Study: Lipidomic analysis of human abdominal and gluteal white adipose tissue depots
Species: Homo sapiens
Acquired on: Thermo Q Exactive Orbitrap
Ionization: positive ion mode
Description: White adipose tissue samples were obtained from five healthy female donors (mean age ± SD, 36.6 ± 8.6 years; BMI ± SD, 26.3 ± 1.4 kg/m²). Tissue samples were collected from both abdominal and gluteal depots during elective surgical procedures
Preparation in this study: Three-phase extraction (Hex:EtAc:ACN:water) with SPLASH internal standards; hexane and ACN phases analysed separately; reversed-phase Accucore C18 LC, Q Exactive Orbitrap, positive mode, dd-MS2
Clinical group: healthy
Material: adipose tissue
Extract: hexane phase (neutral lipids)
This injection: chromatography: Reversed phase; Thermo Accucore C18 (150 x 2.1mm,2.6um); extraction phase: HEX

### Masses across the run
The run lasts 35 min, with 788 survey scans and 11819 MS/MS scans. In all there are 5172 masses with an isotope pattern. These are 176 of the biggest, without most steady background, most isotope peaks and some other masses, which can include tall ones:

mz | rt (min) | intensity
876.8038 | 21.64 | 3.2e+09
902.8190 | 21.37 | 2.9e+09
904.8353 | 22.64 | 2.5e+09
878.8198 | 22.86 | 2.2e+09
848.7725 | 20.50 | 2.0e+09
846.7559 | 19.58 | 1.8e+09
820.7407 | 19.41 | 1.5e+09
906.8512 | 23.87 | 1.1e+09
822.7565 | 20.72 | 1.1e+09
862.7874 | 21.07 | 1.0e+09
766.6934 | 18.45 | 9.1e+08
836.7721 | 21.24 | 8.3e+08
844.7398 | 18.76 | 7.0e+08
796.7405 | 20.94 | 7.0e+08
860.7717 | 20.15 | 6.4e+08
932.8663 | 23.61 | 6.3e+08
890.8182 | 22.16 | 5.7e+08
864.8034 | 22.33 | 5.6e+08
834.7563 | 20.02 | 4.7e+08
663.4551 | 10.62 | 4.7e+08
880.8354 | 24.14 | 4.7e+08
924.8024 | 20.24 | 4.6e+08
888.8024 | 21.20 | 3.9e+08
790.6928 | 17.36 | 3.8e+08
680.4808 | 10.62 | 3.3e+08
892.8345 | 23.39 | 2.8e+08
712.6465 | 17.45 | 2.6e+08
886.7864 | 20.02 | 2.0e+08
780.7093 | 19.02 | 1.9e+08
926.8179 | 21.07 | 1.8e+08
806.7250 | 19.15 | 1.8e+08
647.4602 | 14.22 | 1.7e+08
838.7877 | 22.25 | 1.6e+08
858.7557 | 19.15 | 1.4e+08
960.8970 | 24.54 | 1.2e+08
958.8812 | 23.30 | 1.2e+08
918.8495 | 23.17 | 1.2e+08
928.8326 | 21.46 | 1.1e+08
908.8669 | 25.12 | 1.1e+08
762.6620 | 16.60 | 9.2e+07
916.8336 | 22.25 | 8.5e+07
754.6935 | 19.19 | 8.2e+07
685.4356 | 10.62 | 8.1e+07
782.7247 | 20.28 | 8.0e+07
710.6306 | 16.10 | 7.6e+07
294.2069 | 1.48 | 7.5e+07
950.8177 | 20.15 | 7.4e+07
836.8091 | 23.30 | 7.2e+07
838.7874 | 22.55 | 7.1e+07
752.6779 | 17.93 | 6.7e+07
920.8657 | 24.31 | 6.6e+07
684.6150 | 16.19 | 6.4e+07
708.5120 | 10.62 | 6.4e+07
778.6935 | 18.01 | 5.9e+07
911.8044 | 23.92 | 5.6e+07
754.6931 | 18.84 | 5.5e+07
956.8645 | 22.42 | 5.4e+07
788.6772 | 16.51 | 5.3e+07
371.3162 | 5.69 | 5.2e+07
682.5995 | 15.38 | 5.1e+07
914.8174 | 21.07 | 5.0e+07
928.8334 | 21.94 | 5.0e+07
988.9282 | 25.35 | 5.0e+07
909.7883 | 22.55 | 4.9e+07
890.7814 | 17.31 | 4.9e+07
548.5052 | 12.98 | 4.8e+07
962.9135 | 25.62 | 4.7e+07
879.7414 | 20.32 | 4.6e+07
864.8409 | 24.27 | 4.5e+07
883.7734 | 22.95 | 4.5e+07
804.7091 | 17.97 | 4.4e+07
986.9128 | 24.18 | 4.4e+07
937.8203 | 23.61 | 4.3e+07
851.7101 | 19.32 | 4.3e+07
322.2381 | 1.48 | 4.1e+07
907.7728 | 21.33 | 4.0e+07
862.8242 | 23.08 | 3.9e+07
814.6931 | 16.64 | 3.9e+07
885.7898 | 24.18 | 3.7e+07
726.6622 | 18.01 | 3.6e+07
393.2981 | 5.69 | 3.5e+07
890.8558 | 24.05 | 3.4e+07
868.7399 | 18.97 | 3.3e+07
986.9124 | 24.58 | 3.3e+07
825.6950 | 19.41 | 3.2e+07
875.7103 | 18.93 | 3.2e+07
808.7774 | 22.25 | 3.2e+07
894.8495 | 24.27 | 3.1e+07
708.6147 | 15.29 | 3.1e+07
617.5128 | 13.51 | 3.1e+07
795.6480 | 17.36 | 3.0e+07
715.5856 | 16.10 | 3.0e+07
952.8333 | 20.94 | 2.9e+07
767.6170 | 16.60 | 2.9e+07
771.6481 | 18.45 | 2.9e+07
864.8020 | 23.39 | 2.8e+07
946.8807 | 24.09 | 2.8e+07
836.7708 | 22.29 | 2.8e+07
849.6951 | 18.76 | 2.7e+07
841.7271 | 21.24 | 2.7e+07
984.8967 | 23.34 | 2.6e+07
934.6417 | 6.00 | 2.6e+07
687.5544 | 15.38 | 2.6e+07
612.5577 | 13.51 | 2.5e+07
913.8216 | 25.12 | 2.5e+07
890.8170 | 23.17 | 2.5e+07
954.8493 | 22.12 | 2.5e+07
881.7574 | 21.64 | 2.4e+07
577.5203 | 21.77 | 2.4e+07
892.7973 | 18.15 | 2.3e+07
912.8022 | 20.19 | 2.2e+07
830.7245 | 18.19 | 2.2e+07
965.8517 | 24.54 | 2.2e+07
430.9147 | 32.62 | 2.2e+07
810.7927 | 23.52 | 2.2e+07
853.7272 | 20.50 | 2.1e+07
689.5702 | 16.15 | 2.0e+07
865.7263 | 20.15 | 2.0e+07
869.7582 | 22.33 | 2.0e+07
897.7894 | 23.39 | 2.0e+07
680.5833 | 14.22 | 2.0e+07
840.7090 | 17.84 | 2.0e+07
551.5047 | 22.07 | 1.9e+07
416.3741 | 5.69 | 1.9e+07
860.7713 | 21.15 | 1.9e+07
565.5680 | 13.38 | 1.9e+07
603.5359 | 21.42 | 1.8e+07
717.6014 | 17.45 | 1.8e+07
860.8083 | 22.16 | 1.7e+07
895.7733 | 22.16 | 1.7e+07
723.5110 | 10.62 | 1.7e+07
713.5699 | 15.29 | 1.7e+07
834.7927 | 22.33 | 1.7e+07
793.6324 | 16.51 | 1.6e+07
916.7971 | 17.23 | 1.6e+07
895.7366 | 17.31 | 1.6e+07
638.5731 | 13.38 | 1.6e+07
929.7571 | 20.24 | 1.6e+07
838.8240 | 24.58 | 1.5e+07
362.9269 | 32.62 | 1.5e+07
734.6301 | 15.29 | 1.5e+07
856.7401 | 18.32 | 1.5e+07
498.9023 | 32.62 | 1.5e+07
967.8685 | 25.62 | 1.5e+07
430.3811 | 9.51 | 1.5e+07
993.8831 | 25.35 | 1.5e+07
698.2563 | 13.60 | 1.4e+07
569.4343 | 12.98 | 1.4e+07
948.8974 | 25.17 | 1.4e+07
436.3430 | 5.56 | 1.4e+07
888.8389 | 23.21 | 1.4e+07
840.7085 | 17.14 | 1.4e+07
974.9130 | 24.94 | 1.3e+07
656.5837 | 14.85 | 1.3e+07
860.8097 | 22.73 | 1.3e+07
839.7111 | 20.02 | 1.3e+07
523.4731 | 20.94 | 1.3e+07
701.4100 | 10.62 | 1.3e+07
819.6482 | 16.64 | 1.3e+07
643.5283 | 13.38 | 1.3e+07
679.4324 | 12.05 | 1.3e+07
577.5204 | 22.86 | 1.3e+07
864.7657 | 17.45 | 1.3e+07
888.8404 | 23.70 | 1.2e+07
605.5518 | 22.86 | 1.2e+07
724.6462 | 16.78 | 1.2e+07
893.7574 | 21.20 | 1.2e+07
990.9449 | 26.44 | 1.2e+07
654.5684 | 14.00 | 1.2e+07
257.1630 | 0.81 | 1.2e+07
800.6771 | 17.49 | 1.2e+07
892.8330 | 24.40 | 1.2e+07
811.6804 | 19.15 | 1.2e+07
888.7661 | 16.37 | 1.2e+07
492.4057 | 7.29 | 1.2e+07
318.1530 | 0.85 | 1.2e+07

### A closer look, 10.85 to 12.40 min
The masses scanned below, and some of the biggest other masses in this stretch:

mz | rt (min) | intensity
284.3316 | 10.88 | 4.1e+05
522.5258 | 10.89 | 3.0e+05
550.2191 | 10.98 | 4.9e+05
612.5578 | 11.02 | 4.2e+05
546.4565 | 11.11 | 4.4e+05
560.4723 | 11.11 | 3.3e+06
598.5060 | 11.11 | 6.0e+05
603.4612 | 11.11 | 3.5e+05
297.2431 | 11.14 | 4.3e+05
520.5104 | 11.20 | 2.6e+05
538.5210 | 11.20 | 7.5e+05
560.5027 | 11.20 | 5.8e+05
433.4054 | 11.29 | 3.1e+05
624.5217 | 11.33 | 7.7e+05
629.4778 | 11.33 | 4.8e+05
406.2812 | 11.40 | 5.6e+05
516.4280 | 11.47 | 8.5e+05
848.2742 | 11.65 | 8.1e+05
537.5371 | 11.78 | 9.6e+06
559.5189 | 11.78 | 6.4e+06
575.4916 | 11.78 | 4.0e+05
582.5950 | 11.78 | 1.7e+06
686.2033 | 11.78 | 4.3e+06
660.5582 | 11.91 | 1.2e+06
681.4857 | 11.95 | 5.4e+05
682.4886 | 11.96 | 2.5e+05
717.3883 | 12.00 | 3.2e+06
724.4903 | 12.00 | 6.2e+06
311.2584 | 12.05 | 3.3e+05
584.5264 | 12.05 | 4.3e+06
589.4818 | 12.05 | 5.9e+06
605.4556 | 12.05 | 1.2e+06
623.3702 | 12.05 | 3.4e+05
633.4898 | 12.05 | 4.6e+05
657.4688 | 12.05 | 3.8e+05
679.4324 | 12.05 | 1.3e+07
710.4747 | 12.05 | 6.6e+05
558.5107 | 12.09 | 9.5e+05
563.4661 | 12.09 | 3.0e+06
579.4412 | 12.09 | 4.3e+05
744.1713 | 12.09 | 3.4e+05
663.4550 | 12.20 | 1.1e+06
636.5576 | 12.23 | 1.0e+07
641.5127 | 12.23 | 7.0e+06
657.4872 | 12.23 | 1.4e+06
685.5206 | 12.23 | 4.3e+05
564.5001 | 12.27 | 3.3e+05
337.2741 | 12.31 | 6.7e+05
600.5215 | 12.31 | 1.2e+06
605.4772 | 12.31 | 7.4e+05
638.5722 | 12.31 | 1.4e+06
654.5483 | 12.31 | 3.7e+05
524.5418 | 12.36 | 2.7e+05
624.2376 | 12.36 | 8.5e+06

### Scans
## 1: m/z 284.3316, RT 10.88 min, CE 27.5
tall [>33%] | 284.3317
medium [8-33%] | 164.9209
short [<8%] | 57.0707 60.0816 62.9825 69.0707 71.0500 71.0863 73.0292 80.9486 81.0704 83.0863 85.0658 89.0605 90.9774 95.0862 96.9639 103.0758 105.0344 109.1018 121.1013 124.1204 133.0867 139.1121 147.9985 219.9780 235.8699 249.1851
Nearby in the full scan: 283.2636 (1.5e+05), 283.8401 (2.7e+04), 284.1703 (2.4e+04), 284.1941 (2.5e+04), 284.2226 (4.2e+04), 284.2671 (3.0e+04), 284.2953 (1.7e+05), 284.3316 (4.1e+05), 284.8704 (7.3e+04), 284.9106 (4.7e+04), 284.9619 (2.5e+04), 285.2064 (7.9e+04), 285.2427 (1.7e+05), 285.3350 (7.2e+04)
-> Ion formula probably C19H42N+. This spectrum alone may not be enough to confirm it.

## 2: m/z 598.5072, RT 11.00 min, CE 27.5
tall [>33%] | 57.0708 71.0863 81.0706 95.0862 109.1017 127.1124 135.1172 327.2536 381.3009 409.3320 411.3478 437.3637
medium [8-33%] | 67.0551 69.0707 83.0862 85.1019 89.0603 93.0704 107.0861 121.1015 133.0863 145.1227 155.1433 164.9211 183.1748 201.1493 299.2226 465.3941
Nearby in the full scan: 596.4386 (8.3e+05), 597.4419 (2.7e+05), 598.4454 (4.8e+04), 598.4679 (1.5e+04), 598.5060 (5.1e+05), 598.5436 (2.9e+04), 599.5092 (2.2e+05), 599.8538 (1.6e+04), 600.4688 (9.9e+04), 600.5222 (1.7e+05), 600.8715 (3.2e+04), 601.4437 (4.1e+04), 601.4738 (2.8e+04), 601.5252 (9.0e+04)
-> Lipid: TG 32:1 (C35H64O6, [M+NH4]+).
Peak assignments:
  57.0708 C4H9+
  67.0551 C5H7+
  69.0707 C5H9+
  71.0863 C5H11+
  81.0706 C6H9+
  83.0862 C6H11+
  85.1019 C6H13+
  93.0704 C7H9+
  95.0862 C7H11+
  107.0861 C8H11+
  109.1017 C8H13+
  127.1124 C8H15O+
  145.1227 C8H17O2+
  155.1433 C10H19O+
  183.1748 C12H23O+
  201.1493 C11H21O3+
  299.2226 C17H31O4+
  327.2536 C19H35O4+
  381.3009 C23H41O4+
  409.3320 C25H45O4+
  411.3478 C25H47O4+
  437.3637 C27H49O4+

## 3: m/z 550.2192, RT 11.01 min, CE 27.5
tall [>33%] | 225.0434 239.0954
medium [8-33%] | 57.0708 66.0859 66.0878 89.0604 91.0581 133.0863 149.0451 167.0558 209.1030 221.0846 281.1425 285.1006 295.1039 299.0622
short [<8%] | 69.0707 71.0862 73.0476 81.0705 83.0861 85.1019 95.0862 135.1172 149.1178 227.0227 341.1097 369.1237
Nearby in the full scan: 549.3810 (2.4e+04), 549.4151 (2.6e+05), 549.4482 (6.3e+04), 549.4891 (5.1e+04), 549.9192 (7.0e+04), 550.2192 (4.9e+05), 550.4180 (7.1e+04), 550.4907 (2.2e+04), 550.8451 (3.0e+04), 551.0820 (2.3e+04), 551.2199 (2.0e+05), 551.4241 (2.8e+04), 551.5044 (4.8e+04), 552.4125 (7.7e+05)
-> Small ions: 149.0451 C5H9O5+, 133.0863 C6H13O3+, 95.0862 C7H11+, 89.0604 C4H9O2+, 85.1019 C6H13+, 81.0705 C6H9+, 71.0862 C5H11+. Possible markers: 89.0604 (polyethylene glycol unit).

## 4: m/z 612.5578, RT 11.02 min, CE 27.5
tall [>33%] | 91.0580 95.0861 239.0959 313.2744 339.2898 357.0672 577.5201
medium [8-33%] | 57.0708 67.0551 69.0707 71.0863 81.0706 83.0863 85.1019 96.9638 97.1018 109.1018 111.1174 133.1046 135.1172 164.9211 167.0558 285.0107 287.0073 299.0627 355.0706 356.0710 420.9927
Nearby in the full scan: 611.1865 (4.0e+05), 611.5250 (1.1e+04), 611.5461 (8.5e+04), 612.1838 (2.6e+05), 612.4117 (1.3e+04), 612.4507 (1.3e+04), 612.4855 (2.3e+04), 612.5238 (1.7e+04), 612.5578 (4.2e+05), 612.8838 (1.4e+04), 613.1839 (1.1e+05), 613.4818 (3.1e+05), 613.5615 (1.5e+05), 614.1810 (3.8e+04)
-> The ion is C37H74NO5+. Class: Glycerolipids.
Peak assignments:
  57.0708 C4H9+
  67.0551 C5H7+
  69.0707 C5H9+
  71.0863 C5H11+
  81.0706 C6H9+
  83.0863 C6H11+
  85.1019 C6H13+
  95.0861 C7H11+
  97.1018 C7H13+
  109.1018 C8H13+
  111.1174 C8H15+
  313.2744 C19H37O3+
  577.5201 C37H69O4+ (H2O + NH3 lost)

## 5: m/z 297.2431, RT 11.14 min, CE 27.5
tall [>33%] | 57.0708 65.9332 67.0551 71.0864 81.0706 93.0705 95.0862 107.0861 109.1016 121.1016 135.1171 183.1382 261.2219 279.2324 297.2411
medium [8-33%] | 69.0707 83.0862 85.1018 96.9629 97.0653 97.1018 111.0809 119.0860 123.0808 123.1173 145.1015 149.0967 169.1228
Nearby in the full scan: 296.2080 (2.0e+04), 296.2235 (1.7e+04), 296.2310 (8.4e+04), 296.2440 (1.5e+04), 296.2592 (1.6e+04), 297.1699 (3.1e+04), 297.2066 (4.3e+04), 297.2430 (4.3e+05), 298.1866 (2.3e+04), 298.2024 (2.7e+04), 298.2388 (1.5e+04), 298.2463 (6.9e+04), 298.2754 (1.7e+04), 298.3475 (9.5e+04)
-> Mass differences fit H2O to 279.2324, 2 H2O to 261.2219. Small ions: 169.1228 C10H17O2+, 123.0808 C8H11O+, 111.0809 C7H11O+, 109.1016 C8H13+, 107.0861 C8H11+, 97.1018 C7H13+, 97.0653 C6H9O+, 95.0862 C7H11+, 93.0705 C7H9+, 85.1018 C6H13+, 83.0862 C6H11+, 81.0706 C6H9+, 71.0864 C5H11+, 69.0707 C5H9+, 67.0551 C5H7+.

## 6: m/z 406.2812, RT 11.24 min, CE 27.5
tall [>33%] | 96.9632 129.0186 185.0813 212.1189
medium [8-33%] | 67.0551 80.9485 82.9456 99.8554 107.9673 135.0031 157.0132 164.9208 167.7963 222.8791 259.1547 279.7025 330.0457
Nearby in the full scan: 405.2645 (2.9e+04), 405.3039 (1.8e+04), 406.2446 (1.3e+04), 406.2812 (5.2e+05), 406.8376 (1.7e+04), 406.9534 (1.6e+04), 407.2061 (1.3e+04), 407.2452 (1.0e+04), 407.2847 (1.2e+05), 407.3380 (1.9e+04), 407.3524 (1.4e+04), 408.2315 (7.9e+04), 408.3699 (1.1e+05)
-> C20H40NO7+; most likely C20H36O7 as [M+NH4]+. No structure assigned.
Structure candidates for C20H36O7 [M+NH4]+, most likely first:
  0.20 CCCCCCOC(=O)C(O)(CC(=O)OCCCC)CC(=O)OCCCC
  0.12 CCCCCCOC(=O)CC(O)(CC(=O)OCCCC)C(=O)OCCCC (in silico)
  0.68 other
Peak assignments:
  67.0551 C5H7+
  129.0186 C5H5O4+
  157.0132 C6H5O5+
  185.0813 C9H13O4+
  259.1547 C13H23O5+

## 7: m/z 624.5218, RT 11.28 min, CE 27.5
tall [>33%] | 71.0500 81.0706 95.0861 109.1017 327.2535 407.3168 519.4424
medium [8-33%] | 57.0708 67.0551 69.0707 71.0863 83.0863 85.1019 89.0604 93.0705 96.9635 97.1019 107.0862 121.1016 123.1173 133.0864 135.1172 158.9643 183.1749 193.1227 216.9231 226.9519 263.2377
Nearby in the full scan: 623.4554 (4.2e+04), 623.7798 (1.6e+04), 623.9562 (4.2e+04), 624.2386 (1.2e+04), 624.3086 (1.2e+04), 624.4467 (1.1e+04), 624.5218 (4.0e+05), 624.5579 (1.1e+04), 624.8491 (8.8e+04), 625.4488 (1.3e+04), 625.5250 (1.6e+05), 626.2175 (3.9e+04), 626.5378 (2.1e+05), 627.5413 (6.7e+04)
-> triacylglycerol; TG 34:2; C37H66O6; [M+NH4]+.
Peak assignments:
  57.0708 C4H9+
  67.0551 C5H7+
  69.0707 C5H9+
  71.0500 C4H7O+
  71.0863 C5H11+
  81.0706 C6H9+
  83.0863 C6H11+
  85.1019 C6H13+
  93.0705 C7H9+
  95.0861 C7H11+
  97.1019 C7H13+
  107.0862 C8H11+
  109.1017 C8H13+
  183.1749 C12H23O+
  193.1227 C12H17O2+
  263.2377 C18H31O+
  327.2535 C19H35O4+
  407.3168 C25H43O4+
  519.4424 C33H59O4+

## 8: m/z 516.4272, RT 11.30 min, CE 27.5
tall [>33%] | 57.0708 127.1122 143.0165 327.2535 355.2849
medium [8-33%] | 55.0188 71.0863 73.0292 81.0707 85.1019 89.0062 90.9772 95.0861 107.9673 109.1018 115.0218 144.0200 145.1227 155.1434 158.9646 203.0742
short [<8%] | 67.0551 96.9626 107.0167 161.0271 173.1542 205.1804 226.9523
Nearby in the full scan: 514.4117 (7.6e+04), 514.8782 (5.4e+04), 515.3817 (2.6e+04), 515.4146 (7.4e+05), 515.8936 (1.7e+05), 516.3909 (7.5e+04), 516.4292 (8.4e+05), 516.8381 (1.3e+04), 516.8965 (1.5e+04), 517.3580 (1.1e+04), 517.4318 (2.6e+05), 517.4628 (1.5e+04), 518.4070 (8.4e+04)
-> Ion formula probably C29H58NO6+.
Peak assignments:
  55.0188 C3H3O+
  57.0708 C4H9+
  67.0551 C5H7+
  71.0863 C5H11+
  73.0292 C3H5O2+
  81.0707 C6H9+
  85.1019 C6H13+
  95.0861 C7H11+
  109.1018 C8H13+
  127.1122 C8H15O+
  145.1227 C8H17O2+
  155.1434 C10H19O+
  173.1542 C10H21O2+
  205.1804 C11H25O3+
  327.2535 C19H35O4+
  355.2849 C21H39O4+

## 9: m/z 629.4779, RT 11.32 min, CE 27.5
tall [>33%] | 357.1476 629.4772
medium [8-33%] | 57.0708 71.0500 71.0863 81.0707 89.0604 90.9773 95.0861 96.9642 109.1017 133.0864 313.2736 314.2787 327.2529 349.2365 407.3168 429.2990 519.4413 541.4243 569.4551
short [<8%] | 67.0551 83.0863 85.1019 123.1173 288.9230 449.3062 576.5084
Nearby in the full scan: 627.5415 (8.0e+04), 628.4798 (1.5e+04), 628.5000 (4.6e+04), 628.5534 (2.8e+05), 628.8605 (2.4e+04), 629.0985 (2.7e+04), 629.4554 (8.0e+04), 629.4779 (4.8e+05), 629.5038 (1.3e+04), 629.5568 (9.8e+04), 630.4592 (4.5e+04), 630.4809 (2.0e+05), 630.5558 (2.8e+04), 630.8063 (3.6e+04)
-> Elutes with scan 7, and together they fit one molecule, C37H66O6, as [M+NH4]+ there and [M+Na]+ here. Going by this scan only: Small ions: 133.0864 C6H13O3+, 109.1017 C8H13+, 95.0861 C7H11+, 89.0604 C4H9O2+, 85.1019 C6H13+, 83.0863 C6H11+, 81.0707 C6H9+, 71.0863 C5H11+, 71.0500 C4H7O+, 67.0551 C5H7+, 57.0708 C4H9+. Possible markers: 133.0864 (polyethylene glycol unit), 89.0604 (polyethylene glycol unit).

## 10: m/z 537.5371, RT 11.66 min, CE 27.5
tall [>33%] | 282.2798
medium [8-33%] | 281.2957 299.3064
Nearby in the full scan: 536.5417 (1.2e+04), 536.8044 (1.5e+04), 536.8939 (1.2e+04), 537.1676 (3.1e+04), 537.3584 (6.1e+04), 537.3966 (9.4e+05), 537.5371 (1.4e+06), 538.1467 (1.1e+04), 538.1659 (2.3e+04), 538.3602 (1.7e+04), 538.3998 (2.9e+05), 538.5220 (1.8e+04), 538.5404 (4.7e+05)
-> Likely N-[2-(hexadecanoylamino)ethyl]hexadecanamide, CCCCCCCCCCCCCCCC(=O)NCCNC(=O)CCCCCCCCCCCCCCC or a close isomer (C34H68N2O2, [M+H]+).
Peak assignments:
  281.2957 C18H37N2+
  282.2798 C18H36NO+
  299.3064 C18H39N2O+

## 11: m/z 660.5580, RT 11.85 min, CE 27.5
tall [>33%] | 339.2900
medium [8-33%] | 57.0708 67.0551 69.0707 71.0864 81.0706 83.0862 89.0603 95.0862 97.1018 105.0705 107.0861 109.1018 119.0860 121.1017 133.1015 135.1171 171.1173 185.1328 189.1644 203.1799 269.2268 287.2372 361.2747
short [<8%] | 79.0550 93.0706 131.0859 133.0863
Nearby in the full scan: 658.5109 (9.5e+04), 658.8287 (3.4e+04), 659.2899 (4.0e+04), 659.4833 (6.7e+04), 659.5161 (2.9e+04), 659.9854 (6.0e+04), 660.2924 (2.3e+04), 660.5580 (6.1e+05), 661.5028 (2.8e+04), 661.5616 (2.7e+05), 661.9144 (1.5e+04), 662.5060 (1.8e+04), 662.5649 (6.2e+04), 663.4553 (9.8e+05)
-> C41H74NO5+; most likely C41H70O5 as [M+NH4]+. No structure assigned.
Peak assignments:
  57.0708 C4H9+
  67.0551 C5H7+
  69.0707 C5H9+
  71.0864 C5H11+
  79.0550 C6H7+
  81.0706 C6H9+
  83.0862 C6H11+
  93.0706 C7H9+
  95.0862 C7H11+
  97.1018 C7H13+
  105.0705 C8H9+
  107.0861 C8H11+
  109.1018 C8H13+
  119.0860 C9H11+
  131.0859 C10H11+
  133.1015 C10H13+
  171.1173 C13H15+
  185.1328 C14H17+
  189.1644 C14H21+
  203.1799 C15H23+
  269.2268 C20H29+
  339.2900 C21H39O3+
  361.2747 C23H37O3+

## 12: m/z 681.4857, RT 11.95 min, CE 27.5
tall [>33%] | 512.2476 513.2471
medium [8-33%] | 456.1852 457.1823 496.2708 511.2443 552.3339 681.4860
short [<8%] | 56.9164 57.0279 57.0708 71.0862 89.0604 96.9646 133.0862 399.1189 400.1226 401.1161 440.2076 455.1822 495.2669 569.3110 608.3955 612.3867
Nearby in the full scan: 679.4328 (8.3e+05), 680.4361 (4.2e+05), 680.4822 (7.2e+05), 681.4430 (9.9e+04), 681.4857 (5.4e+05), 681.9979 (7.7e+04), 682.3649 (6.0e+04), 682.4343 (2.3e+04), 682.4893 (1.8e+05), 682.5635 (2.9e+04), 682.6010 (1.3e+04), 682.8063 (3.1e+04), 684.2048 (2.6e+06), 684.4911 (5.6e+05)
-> The ion is C41H70KO5+. Another ion of the same compound would help confirm this. Much of the strong signal is not assigned to this ion.

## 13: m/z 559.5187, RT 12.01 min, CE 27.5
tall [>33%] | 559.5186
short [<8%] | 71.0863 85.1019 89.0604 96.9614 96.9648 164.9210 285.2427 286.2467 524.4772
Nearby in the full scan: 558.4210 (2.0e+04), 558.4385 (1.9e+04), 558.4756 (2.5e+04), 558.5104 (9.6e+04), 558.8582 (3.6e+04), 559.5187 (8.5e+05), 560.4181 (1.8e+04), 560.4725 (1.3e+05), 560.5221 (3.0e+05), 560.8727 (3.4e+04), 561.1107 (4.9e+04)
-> This mass peaks at the same time as that of scan 10, and the two masses fit one molecule, C34H68N2O2, as [M+H]+ there and [M+Na]+ here. From this scan alone: Likely inorganic or metal-containing ion. This scan alone may not settle the call.

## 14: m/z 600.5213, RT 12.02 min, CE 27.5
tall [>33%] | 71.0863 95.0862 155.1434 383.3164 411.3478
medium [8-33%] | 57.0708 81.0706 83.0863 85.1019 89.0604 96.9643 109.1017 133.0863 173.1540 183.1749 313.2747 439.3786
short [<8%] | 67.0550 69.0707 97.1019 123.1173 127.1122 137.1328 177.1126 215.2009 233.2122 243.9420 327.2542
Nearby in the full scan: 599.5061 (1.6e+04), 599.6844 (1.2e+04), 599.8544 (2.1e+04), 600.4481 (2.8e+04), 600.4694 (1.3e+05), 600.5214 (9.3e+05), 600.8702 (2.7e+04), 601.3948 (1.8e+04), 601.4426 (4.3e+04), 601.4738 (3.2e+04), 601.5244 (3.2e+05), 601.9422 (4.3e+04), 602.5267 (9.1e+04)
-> Level 3: TG 32:0 | C35H66O6 | [M+NH4]+.
Peak assignments:
  57.0708 C4H9+
  67.0550 C5H7+
  69.0707 C5H9+
  71.0863 C5H11+
  81.0706 C6H9+
  83.0863 C6H11+
  85.1019 C6H13+
  95.0862 C7H11+
  97.1019 C7H13+
  109.1017 C8H13+
  127.1122 C8H15O+
  155.1434 C10H19O+
  173.1540 C10H21O2+
  183.1749 C12H23O+
  215.2009 C13H27O2+
  233.2122 C13H29O3+
  313.2747 C19H37O3+
  327.2542 C19H35O4+
  383.3164 C23H43O4+
  411.3478 C25H47O4+

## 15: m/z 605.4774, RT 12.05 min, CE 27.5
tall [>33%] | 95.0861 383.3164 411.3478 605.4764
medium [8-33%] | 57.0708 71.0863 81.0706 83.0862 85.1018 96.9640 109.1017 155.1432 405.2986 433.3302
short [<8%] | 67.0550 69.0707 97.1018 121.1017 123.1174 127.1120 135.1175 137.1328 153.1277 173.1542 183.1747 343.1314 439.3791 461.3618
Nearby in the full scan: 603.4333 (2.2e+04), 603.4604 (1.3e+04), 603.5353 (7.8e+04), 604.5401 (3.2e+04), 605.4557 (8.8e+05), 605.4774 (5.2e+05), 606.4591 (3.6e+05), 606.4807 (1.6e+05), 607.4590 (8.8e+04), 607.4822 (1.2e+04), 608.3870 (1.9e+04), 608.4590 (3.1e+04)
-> Comes out with scan 14, and together they fit one molecule, C35H66O6, as [M+NH4]+ there and [M+Na]+ here. That would make the ion C35H66NaO6+.
Peak assignments:
  57.0708 C4H9+
  67.0550 C5H7+
  69.0707 C5H9+
  71.0863 C5H11+
  81.0706 C6H9+
  83.0862 C6H11+
  85.1018 C6H13+
  95.0861 C7H11+
  97.1018 C7H13+
  109.1017 C8H13+
  127.1120 C8H15O+
  153.1277 C10H17O+
  155.1432 C10H19O+
  173.1542 C10H21O2+
  183.1747 C12H23O+
  405.2986 C23H42NaO4+
  433.3302 C25H46NaO4+
  461.3618 C27H50NaO4+
  605.4764 precursor

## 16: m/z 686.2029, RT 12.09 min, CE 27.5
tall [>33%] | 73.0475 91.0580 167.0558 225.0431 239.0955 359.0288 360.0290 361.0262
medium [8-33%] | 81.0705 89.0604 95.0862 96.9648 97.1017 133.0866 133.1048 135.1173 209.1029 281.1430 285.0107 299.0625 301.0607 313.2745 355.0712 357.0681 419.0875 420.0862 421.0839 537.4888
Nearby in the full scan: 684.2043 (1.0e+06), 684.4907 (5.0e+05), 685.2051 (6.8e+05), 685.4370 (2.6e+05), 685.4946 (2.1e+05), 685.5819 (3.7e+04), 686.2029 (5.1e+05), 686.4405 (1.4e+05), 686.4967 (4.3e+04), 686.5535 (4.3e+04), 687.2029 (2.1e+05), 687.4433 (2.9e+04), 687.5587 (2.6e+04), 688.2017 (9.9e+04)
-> Small ions: 133.0866 C6H13O3+, 97.1017 C7H13+, 95.0862 C7H11+, 89.0604 C4H9O2+, 81.0705 C6H9+. Possible markers: 133.0866 (polyethylene glycol unit), 89.0604 (polyethylene glycol unit).

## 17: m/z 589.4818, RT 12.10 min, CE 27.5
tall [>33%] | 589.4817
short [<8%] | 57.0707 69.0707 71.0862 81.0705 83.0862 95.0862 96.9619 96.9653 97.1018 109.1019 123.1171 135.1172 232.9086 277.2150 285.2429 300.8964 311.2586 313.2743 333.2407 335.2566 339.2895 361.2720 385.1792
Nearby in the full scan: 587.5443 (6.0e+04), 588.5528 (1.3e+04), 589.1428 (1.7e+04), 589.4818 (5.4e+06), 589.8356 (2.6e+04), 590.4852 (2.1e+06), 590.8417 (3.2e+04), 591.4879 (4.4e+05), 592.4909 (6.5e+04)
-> C35H66NaO5+; most likely C35H66O5 as [M+Na]+. No structure assigned.
Peak assignments:
  57.0707 C4H9+
  69.0707 C5H9+
  71.0862 C5H11+
  81.0705 C6H9+
  83.0862 C6H11+
  95.0862 C7H11+
  97.1018 C7H13+
  109.1019 C8H13+
  277.2150 C16H30NaO2+
  285.2429 C17H33O3+
  311.2586 C19H35O3+
  313.2743 C19H37O3+
  333.2407 C19H34NaO3+
  335.2566 C19H36NaO3+
  339.2895 C19H40NaO3+
  361.2720 C21H38NaO3+
  589.4817 precursor

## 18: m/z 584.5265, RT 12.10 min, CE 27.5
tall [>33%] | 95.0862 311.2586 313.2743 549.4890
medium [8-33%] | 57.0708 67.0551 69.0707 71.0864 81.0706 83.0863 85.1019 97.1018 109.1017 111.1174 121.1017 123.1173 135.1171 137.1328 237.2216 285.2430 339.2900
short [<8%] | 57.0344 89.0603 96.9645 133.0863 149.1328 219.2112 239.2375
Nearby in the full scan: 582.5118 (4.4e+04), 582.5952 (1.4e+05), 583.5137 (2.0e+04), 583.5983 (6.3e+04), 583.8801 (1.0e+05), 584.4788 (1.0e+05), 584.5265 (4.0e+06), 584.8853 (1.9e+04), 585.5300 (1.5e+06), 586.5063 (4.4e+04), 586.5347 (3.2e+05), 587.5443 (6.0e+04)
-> Comes out with scan 17, and the two masses fit one molecule, C35H66O5, as [M+Na]+ there and [M+NH4]+ here. Lipid: DG 16:0_16:1 (C35H66O5, [M+NH4]+).
Peak assignments:
  57.0344 C3H5O+
  57.0708 C4H9+
  67.0551 C5H7+
  69.0707 C5H9+
  71.0864 C5H11+
  81.0706 C6H9+
  83.0863 C6H11+
  85.1019 C6H13+
  95.0862 C7H11+
  97.1018 C7H13+
  109.1017 C8H13+
  111.1174 C8H15+
  219.2112 C16H27+
  237.2216 C16H29O+
  239.2375 C16H31O+
  285.2430 C17H33O3+
  311.2586 C19H35O3+
  313.2743 C19H37O3+
  339.2900 C21H39O3+
  549.4890 C35H65O4+ (H2O + NH3 lost)

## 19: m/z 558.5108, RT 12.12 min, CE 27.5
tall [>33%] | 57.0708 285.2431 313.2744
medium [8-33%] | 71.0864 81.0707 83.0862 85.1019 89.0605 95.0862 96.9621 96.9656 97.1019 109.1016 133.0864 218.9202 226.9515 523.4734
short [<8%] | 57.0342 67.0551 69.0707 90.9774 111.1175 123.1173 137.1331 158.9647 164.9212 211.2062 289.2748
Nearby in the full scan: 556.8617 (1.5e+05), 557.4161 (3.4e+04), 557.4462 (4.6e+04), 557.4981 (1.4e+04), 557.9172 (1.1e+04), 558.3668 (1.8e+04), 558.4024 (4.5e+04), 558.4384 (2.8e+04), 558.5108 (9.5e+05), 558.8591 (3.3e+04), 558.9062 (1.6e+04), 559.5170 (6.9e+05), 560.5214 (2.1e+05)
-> Level 3: DG 14:0_16:0 | C33H64O5 | [M+NH4]+. The spectrum gives chain length, not branching or attachment site.
Peak assignments:
  57.0708 C4H9+
  67.0551 C5H7+
  69.0707 C5H9+
  71.0864 C5H11+
  81.0707 C6H9+
  83.0862 C6H11+
  85.1019 C6H13+
  95.0862 C7H11+
  97.1019 C7H13+
  109.1016 C8H13+
  111.1175 C8H15+
  211.2062 C14H27O+
  285.2431 C17H33O3+
  289.2748 C17H37O3+
  313.2744 C19H37O3+
  523.4734 C33H63O4+ (H2O + NH3 lost)

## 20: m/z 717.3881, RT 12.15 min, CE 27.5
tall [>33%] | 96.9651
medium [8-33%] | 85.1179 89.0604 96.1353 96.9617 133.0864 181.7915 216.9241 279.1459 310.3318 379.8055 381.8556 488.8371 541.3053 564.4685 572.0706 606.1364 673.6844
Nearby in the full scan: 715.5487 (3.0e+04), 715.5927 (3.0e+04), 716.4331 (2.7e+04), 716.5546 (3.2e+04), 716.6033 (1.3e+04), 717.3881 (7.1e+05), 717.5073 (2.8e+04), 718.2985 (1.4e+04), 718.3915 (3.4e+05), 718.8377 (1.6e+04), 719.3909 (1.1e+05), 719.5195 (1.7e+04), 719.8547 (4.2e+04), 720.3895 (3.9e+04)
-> Small ions: 133.0864 C6H13O3+, 89.0604 C4H9O2+. Possible markers: 133.0864 (polyethylene glycol unit), 89.0604 (polyethylene glycol unit).

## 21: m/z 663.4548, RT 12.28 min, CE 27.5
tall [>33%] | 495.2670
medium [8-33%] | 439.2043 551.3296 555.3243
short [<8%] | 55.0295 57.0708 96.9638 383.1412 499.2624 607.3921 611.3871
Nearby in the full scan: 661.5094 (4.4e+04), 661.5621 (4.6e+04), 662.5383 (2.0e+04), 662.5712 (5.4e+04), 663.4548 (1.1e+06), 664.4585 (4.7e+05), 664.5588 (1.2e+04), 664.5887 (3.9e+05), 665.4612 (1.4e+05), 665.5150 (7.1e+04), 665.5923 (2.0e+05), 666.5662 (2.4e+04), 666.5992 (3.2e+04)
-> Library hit: Tris(2,4-di-tert-butylphenyl)phosphate; C42H63O4P; [M+H]+; CC(C)(C)c1ccc(OP(=O)(Oc2ccc(C(C)(C)C)cc2C(C)(C)C)Oc2ccc(C(C)(C)C)cc2C(C)(C)C)c(C(C)(C)C)c1.
Peak assignments:
  383.1412 C22H24O4P+
  439.2043 C26H32O4P+
  495.2670 C30H40O4P+
  551.3296 C34H48O4P+
  607.3921 C38H56O4P+ (C4H8 lost)

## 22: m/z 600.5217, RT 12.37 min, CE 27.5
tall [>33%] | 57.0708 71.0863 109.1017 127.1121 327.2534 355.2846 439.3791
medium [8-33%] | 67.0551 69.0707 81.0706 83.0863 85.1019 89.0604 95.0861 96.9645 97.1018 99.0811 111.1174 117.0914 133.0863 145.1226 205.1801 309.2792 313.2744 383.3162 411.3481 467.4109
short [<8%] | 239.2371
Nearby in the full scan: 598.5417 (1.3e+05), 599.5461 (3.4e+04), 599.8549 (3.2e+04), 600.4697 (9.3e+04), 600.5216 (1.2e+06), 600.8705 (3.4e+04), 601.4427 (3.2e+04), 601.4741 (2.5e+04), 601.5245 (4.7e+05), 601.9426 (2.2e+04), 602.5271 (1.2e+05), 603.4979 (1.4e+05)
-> Lipid: TG 32:0 (C35H66O6, [M+NH4]+).
Peak assignments:
  57.0708 C4H9+
  67.0551 C5H7+
  69.0707 C5H9+
  71.0863 C5H11+
  81.0706 C6H9+
  83.0863 C6H11+
  85.1019 C6H13+
  95.0861 C7H11+
  97.1018 C7H13+
  99.0811 C6H11O+
  109.1017 C8H13+
  111.1174 C8H15+
  117.0914 C6H13O2+
  127.1121 C8H15O+
  145.1226 C8H17O2+
  205.1801 C11H25O3+
  309.2792 C20H37O2+
  313.2744 C19H37O3+
  327.2534 C19H35O4+
  383.3162 C23H43O4+
  411.3481 C25H47O4+
  439.3791 C27H51O4+
  467.4109 C29H55O4+

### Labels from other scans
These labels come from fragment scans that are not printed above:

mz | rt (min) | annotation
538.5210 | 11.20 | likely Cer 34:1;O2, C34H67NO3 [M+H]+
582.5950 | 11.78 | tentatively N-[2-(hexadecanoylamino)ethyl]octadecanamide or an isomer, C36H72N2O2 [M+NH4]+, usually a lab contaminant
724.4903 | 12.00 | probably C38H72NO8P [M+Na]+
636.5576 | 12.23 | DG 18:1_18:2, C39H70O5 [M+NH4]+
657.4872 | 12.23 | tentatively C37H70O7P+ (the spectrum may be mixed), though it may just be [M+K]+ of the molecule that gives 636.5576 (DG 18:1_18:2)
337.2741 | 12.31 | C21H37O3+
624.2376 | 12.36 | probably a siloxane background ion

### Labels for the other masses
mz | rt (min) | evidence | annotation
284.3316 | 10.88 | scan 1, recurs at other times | tentatively C19H42N+ (perhaps background, or a peak's tail)
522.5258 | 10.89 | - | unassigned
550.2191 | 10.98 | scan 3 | unassigned
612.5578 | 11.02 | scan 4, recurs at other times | C37H74NO5+ (perhaps background, or a peak's tail)
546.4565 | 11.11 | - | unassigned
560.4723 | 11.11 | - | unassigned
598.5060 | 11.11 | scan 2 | TG 32:1, C35H64O6 [M+NH4]+
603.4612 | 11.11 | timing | probably [M+Na]+ of the molecule that gives 598.5060 (TG 32:1)
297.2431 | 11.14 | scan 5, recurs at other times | unassigned (perhaps background, or a peak's tail)
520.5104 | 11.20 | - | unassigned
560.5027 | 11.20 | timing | probably [M+Na]+ of the molecule that gives 538.5210 (likely Cer 34:1;O2)
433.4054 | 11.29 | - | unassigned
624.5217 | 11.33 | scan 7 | TG 34:2, C37H66O6 [M+NH4]+
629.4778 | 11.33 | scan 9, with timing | probably [M+Na]+ of the molecule that gives 624.5217 (TG 34:2)
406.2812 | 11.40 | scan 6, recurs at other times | probably C20H36O7 [M+NH4]+ (perhaps background, or a peak's tail)
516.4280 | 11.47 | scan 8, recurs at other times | tentatively C29H58NO6+ (perhaps background, or a peak's tail)
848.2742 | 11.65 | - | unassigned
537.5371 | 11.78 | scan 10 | likely N-[2-(hexadecanoylamino)ethyl]hexadecanamide or an isomer, C34H68N2O2 [M+H]+, usually a lab contaminant
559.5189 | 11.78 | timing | probably [M+Na]+ of the molecule that gives 537.5371 (likely N-[2-(hexadecanoylamino)ethyl]hexadecanamide or an isomer), usually a lab contaminant
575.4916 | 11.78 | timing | probably [M+K]+ of the molecule that gives 537.5371 (likely N-[2-(hexadecanoylamino)ethyl]hexadecanamide or an isomer), usually a lab contaminant
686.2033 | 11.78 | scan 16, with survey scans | probably an isotope peak of 684.2048
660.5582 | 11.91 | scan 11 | probably C41H70O5 [M+NH4]+
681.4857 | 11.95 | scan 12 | probably C41H70KO5+ (the spectrum may be mixed)
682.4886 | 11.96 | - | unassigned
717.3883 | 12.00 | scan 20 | unassigned
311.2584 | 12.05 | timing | probably an in-source fragment of the molecule that gives 584.5264 (DG 16:0_16:1)
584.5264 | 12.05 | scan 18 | DG 16:0_16:1, C35H66O5 [M+NH4]+
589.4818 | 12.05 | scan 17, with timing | probably [M+Na]+ of the molecule that gives 584.5264 (DG 16:0_16:1)
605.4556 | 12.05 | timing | probably [M+K]+ of the molecule that gives 584.5264 (DG 16:0_16:1)
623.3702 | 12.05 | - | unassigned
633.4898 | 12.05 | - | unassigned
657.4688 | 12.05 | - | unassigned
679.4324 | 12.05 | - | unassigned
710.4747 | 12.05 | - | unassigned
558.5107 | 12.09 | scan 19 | DG 14:0_16:0, C33H64O5 [M+NH4]+
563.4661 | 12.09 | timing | probably [M+Na]+ of the molecule that gives 558.5107 (DG 14:0_16:0)
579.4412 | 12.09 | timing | probably [M+K]+ of the molecule that gives 558.5107 (DG 14:0_16:0)
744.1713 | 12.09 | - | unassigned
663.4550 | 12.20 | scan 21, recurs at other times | putatively Tris(2,4-di-tert-butylphenyl)phosphate, C42H63O4P [M+H]+, usually a lab contaminant (perhaps background, or a peak's tail)
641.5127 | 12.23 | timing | probably [M+Na]+ of the molecule that gives 636.5576 (DG 18:1_18:2)
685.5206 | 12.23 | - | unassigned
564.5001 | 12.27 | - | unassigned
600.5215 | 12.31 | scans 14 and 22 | TG 32:0, C35H66O6 [M+NH4]+
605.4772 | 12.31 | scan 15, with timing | probably [M+Na]+ of the molecule that gives 600.5215 (TG 32:0)
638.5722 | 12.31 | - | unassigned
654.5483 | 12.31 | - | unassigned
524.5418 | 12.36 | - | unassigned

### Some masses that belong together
- At 11.11 min, 2 masses probably come from one molecule, TG 32:1 (C35H64O6): 598.5060 [M+NH4]+ and 603.4612 [M+Na]+.
- At 11.20 min, 2 masses probably come from one molecule, likely Cer 34:1;O2 (C34H67NO3): 538.5210 [M+H]+ and 560.5027 [M+Na]+.
- At 11.33 min, 2 masses probably come from one molecule, TG 34:2 (C37H66O6): 624.5217 [M+NH4]+ and 629.4778 [M+Na]+.
- At 11.78 min, 3 masses probably come from one molecule, likely N-[2-(hexadecanoylamino)ethyl]hexadecanamide or an isomer (C34H68N2O2), usually a lab contaminant: 537.5371 [M+H]+, 559.5189 [M+Na]+ and 575.4916 [M+K]+.
- At 12.05 min, 4 masses probably come from one molecule, DG 16:0_16:1 (C35H66O5): 584.5264 [M+NH4]+, 589.4818 [M+Na]+, 605.4556 [M+K]+ and 311.2584 fragment.
- At 12.09 min, 3 masses probably come from one molecule, DG 14:0_16:0 (C33H64O5): 558.5107 [M+NH4]+, 563.4661 [M+Na]+ and 579.4412 [M+K]+.
- At 12.23 min, 2 masses probably come from one molecule, DG 18:1_18:2 (C39H70O5): 636.5576 [M+NH4]+ and 641.5127 [M+Na]+.
- At 12.31 min, 2 masses probably come from one molecule, TG 32:0 (C35H66O6): 600.5215 [M+NH4]+ and 605.4772 [M+Na]+.